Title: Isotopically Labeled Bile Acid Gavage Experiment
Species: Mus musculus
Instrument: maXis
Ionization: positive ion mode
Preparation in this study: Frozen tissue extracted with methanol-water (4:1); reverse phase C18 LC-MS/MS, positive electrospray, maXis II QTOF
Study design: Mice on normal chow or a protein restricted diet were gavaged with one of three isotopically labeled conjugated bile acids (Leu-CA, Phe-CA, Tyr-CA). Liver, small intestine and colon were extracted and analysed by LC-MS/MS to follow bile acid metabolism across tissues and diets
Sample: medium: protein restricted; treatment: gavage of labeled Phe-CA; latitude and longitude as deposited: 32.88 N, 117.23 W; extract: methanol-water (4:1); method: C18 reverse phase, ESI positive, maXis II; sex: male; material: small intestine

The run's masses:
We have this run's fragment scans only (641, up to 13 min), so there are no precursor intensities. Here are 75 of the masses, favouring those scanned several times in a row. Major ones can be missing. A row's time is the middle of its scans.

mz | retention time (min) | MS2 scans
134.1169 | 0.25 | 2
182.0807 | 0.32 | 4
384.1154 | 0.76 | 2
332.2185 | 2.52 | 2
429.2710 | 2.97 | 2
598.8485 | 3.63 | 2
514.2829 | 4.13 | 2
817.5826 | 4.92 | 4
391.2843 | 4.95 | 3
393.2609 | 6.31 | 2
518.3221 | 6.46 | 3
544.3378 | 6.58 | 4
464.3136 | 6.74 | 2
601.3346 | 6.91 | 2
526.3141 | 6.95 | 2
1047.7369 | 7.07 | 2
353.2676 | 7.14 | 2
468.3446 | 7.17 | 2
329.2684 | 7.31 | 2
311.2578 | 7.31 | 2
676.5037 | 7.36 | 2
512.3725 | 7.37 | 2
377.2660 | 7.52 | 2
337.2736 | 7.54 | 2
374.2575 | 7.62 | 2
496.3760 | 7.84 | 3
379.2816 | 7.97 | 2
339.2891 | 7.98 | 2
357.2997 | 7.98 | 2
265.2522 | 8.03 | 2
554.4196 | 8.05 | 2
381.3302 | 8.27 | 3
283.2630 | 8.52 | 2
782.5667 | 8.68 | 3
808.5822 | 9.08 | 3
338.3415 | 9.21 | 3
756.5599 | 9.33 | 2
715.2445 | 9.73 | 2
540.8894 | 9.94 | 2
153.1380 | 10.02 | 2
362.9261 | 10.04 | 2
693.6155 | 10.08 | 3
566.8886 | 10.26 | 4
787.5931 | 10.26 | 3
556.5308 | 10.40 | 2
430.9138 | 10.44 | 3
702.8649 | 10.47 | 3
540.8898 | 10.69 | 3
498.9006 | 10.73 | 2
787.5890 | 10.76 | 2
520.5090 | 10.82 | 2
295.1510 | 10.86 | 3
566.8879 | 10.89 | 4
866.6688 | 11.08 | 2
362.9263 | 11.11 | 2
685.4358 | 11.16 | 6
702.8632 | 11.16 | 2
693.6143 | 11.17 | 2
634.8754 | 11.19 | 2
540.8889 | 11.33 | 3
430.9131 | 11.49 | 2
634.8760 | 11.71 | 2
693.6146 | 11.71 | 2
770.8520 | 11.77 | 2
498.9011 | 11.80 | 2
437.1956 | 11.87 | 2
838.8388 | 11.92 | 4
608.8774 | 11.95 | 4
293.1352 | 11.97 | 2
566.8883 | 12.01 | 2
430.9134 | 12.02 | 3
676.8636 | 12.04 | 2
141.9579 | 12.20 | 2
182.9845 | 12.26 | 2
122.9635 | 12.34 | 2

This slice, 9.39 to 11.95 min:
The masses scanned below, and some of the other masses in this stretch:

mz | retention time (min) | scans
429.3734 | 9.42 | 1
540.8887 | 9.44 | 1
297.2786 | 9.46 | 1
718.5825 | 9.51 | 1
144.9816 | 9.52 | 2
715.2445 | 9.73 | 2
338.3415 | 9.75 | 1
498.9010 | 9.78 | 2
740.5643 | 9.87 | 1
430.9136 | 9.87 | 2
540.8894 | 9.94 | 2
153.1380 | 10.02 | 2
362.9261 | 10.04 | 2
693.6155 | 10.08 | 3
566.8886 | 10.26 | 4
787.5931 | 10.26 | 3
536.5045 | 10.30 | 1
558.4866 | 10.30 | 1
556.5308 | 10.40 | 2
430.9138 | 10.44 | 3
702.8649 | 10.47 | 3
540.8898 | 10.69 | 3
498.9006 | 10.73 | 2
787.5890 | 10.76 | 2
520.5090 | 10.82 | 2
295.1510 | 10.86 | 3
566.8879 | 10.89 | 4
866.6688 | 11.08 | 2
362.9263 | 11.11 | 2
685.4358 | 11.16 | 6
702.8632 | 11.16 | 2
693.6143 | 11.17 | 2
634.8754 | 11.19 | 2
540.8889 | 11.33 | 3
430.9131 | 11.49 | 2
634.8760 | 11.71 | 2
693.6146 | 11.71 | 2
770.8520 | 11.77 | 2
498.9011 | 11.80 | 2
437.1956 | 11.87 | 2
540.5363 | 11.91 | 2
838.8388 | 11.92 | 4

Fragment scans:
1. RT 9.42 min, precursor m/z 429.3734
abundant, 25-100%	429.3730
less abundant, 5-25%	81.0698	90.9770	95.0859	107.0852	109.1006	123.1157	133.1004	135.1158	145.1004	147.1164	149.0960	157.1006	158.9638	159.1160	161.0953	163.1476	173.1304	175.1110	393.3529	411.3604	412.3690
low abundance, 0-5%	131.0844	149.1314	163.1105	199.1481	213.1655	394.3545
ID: Tentatively CCC(CCC(C)C1CCC2C3C(=O)C=C4CC(O)CCC4(C)C3CCC12C)C(C)C or a related isomer (C29H48O2, [M+H]+). Estimated probability 0.50. Class: Steroids and steroid derivatives.
Candidates for C29H48O2 [M+H]+, with the chance of each: CCC(CCC(C)C1CCC2C3C(=O)C=C4CC(O)CCC4(C)C3CCC12C)C(C)C: 0.38 | 6alpha-hydroxystigmast-4-en-3-one, CCC(CCC(C)C1CCC2C3CC(O)C4=CC(=O)CCC4(C)C3CCC12C)C(C)C: 0.09 | CCC(CCC(C)C1CCC2C3C(C=O)=C4CC(O)CCC4(C)C3CCC12C)C(C)C: 0.08 | CC(=O)C1C=C2CC(O)CCC2(C)C2CCC3(C)C(C(C)CCCC(C)C)CCC3C12: 0.04 | none of these: 0.41
Fragment ions: 81.0698 = C6H9+ | 95.0859 = C7H11+ | 107.0852 = C8H11+ | 109.1006 = C8H13+ | 123.1157 = C9H15+ | 131.0844 = C10H11+ | 133.1004 = C10H13+ | 135.1158 = C10H15+ | 145.1004 = C11H13+ | 147.1164 = C11H15+ | 149.0960 = C10H13O+ | 149.1314 = C11H17+ | 157.1006 = C12H13+ | 159.1160 = C12H15+ | 161.0953 = C11H13O+ | 163.1105 = C11H15O+ | 163.1476 = C12H19+ | 175.1110 = C12H15O+ | 199.1481 = C15H19+ | 411.3604 = C29H47O+ (loss of H2O) | 412.3690 = C29H48O+• | 429.3730 = C29H49O2+ precursor

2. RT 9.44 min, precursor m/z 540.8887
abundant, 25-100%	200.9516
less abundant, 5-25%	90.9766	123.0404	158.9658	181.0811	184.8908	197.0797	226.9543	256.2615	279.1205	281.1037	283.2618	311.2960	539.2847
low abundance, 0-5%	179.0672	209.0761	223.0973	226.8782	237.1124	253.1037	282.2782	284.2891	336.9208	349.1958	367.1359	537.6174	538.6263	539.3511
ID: Reads as inorganic or metal-containing ion. Estimated probability 0.80.

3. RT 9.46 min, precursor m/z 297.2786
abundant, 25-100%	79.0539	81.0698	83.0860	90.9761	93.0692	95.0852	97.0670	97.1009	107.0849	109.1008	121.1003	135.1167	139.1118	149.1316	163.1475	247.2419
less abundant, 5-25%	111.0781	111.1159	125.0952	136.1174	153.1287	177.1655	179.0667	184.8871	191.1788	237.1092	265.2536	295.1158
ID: Ion C19H37O2+, likely [M+H]+ of C19H36O2; structure open. Estimated probability 0.82. Class: Fatty Acyls.
Fragment ions: 79.0539 = C6H7+ | 81.0698 = C6H9+ | 83.0860 = C6H11+ | 93.0692 = C7H9+ | 95.0852 = C7H11+ | 97.1009 = C7H13+ | 107.0849 = C8H11+ | 109.1008 = C8H13+ | 111.1159 = C8H15+ | 121.1003 = C9H13+ | 125.0952 = C8H13O+ | 135.1167 = C10H15+ | 139.1118 = C9H15O+ | 149.1316 = C11H17+ | 163.1475 = C12H19+ | 247.2419 = C18H31+

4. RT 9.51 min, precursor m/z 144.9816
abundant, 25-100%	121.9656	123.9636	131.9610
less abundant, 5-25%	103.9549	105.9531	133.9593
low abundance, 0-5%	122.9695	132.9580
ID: Reads as inorganic or metal-containing ion. Estimated probability 0.80.

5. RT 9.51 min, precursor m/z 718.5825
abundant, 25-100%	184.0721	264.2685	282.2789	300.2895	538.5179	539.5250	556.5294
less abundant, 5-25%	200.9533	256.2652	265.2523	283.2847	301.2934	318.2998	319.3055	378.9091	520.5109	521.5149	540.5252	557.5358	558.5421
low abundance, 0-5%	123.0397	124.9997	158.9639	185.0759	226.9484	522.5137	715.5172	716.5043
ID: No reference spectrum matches. No formula scored well. Losses from the precursor: C6H10O5 to 556.5294, C6H12O6 to 538.5179.

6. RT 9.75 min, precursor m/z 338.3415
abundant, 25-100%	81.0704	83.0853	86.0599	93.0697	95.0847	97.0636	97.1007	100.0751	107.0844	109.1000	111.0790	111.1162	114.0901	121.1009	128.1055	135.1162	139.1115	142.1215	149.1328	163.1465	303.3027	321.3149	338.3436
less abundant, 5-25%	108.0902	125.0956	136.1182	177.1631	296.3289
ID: Ion C22H44NO+, likely [M+H]+ of C22H43NO; structure open. Estimated probability 0.96. Class: Fatty Acyls.
Fragment ions: 81.0704 = C6H9+ | 83.0853 = C6H11+ | 86.0599 = C4H8NO+ | 93.0697 = C7H9+ | 95.0847 = C7H11+ | 97.0636 = C6H9O+ | 97.1007 = C7H13+ | 100.0751 = C5H10NO+ | 107.0844 = C8H11+ | 109.1000 = C8H13+ | 111.1162 = C8H15+ | 114.0901 = C6H12NO+ | 121.1009 = C9H13+ | 125.0956 = C8H13O+ | 135.1162 = C10H15+ | 139.1115 = C9H15O+ | 142.1215 = C8H16NO+ | 149.1328 = C11H17+ | 177.1631 = C13H21+ | 303.3027 = C22H39+ (loss of H2O + NH3) | 321.3149 = C22H41O+ (loss of NH3) | 338.3436 = C22H44NO+ precursor

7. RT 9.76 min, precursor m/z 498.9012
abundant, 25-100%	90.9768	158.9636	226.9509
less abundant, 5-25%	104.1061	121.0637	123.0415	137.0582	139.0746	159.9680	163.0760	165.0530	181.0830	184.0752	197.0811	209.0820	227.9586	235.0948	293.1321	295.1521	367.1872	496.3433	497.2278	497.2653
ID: Reads as salt cluster ion. Estimated probability 0.64.

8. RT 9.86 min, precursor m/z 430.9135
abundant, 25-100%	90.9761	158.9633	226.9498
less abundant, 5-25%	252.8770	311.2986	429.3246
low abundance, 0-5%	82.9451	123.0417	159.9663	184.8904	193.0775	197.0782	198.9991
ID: Reads as salt cluster ion. Estimated probability 0.84.

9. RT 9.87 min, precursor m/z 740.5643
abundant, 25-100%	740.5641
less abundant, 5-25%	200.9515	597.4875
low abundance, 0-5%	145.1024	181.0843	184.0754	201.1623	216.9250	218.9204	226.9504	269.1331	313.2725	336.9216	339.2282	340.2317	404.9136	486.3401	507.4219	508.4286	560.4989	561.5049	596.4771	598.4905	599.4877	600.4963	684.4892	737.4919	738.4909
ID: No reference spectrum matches. No formula scored well. Losses from the precursor: C6H12O6 to 560.4989.

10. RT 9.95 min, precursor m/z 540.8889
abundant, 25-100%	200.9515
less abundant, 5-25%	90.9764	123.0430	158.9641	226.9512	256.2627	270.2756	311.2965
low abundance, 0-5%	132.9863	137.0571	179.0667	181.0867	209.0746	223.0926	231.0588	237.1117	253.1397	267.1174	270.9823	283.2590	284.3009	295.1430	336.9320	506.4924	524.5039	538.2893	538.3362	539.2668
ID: Reads as inorganic or metal-containing ion. Estimated probability 0.80.

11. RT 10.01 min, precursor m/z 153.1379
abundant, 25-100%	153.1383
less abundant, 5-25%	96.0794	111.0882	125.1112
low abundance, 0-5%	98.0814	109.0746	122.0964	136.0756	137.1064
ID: Ion formula probably C9H17N2+. This scan alone may not settle the call.

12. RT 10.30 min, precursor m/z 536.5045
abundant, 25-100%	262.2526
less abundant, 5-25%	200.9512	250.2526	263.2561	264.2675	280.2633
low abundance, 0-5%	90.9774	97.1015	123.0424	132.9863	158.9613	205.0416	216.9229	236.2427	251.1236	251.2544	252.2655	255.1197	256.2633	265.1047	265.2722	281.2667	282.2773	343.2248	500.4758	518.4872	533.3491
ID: Tentatively the lipid Cer 34:2;O2 (C34H65NO3, [M+H]+). Estimated probability 0.54.
Fragment ions: 250.2526 = C17H32N+ | 262.2526 = C18H32N+ | 264.2675 = C18H34N+ | 280.2633 = C18H34NO+

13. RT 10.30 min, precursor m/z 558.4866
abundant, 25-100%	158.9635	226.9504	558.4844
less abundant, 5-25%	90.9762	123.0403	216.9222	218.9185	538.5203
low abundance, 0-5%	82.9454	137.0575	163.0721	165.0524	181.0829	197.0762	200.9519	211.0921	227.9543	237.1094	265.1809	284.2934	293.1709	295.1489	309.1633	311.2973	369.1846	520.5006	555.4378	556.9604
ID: Appears at about the same time as scan 12, and the two masses fit one molecule, C34H65NO3, as [M+H]+ there and [M+Na]+ here. That would make the ion C34H65NNaO3+.

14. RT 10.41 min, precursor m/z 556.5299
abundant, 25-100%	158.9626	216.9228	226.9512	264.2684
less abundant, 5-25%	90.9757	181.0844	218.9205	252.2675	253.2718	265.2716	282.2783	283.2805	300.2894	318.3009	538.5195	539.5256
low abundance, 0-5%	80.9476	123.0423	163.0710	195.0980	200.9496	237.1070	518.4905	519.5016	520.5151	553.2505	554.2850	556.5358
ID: Tentatively the lipid Cer 34:0;O3 (C34H69NO4, [M+H]+). Estimated probability 0.67.
Fragment ions: 252.2675 = C17H34N+ | 264.2684 = C18H34N+ | 282.2783 = C18H36NO+ | 300.2894 = C18H38NO2+ | 538.5195 = C34H68NO3+ (loss of H2O)

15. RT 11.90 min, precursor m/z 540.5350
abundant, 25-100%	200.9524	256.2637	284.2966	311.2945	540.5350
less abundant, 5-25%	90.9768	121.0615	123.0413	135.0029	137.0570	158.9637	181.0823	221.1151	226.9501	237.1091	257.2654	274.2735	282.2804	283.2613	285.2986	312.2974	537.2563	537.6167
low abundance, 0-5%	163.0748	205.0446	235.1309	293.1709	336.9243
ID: Ion formula probably C34H70NO3+. This spectrum alone may not be enough to confirm it.

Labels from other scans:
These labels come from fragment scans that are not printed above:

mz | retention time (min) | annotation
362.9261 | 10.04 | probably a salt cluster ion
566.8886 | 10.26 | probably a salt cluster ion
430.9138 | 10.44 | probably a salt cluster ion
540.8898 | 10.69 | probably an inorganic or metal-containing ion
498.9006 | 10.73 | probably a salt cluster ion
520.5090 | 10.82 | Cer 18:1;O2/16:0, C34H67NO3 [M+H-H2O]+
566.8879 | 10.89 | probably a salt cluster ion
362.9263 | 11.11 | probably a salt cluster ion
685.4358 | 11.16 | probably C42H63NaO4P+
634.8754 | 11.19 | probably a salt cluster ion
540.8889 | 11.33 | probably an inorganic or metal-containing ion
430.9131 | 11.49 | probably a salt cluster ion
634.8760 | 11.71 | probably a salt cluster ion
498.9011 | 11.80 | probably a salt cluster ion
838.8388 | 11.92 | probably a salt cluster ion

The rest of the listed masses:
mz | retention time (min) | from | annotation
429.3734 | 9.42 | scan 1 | tentatively CCC(CCC(C)C1CCC2C3C(=O)C=C4CC(O)CCC4(C)C3CCC12C)C(C)C or an isomer, C29H48O2 [M+H]+
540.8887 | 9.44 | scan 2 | probably an inorganic or metal-containing ion
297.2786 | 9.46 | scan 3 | probably C19H36O2 [M+H]+
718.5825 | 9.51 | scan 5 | unassigned
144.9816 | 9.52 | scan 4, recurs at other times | probably an inorganic or metal-containing ion (perhaps background, or a peak's tail)
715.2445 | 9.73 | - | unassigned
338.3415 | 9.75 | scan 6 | probably C22H43NO [M+H]+
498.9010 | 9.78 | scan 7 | probably a salt cluster ion
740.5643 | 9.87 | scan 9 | unassigned
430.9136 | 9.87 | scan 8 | probably a salt cluster ion
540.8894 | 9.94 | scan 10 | probably an inorganic or metal-containing ion
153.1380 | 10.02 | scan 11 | tentatively C9H17N2+
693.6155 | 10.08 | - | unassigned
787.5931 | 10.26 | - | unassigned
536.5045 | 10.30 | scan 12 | tentatively Cer 34:2;O2, C34H65NO3 [M+H]+
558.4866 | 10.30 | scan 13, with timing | probably [M+Na]+ of the molecule that gives 536.5045 (tentatively Cer 34:2;O2)
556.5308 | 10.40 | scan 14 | tentatively Cer 34:0;O3, C34H69NO4 [M+H]+
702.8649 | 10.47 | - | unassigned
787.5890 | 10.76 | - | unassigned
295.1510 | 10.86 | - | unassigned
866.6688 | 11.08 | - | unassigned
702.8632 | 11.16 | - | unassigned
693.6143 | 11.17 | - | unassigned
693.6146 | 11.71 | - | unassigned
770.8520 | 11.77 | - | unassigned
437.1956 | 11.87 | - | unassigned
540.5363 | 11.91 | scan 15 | tentatively C34H70NO3+

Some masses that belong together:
- At 10.30 min, 2 masses probably come from one molecule, tentatively Cer 34:2;O2 (C34H65NO3): 536.5045 [M+H]+ and 558.4866 [M+Na]+.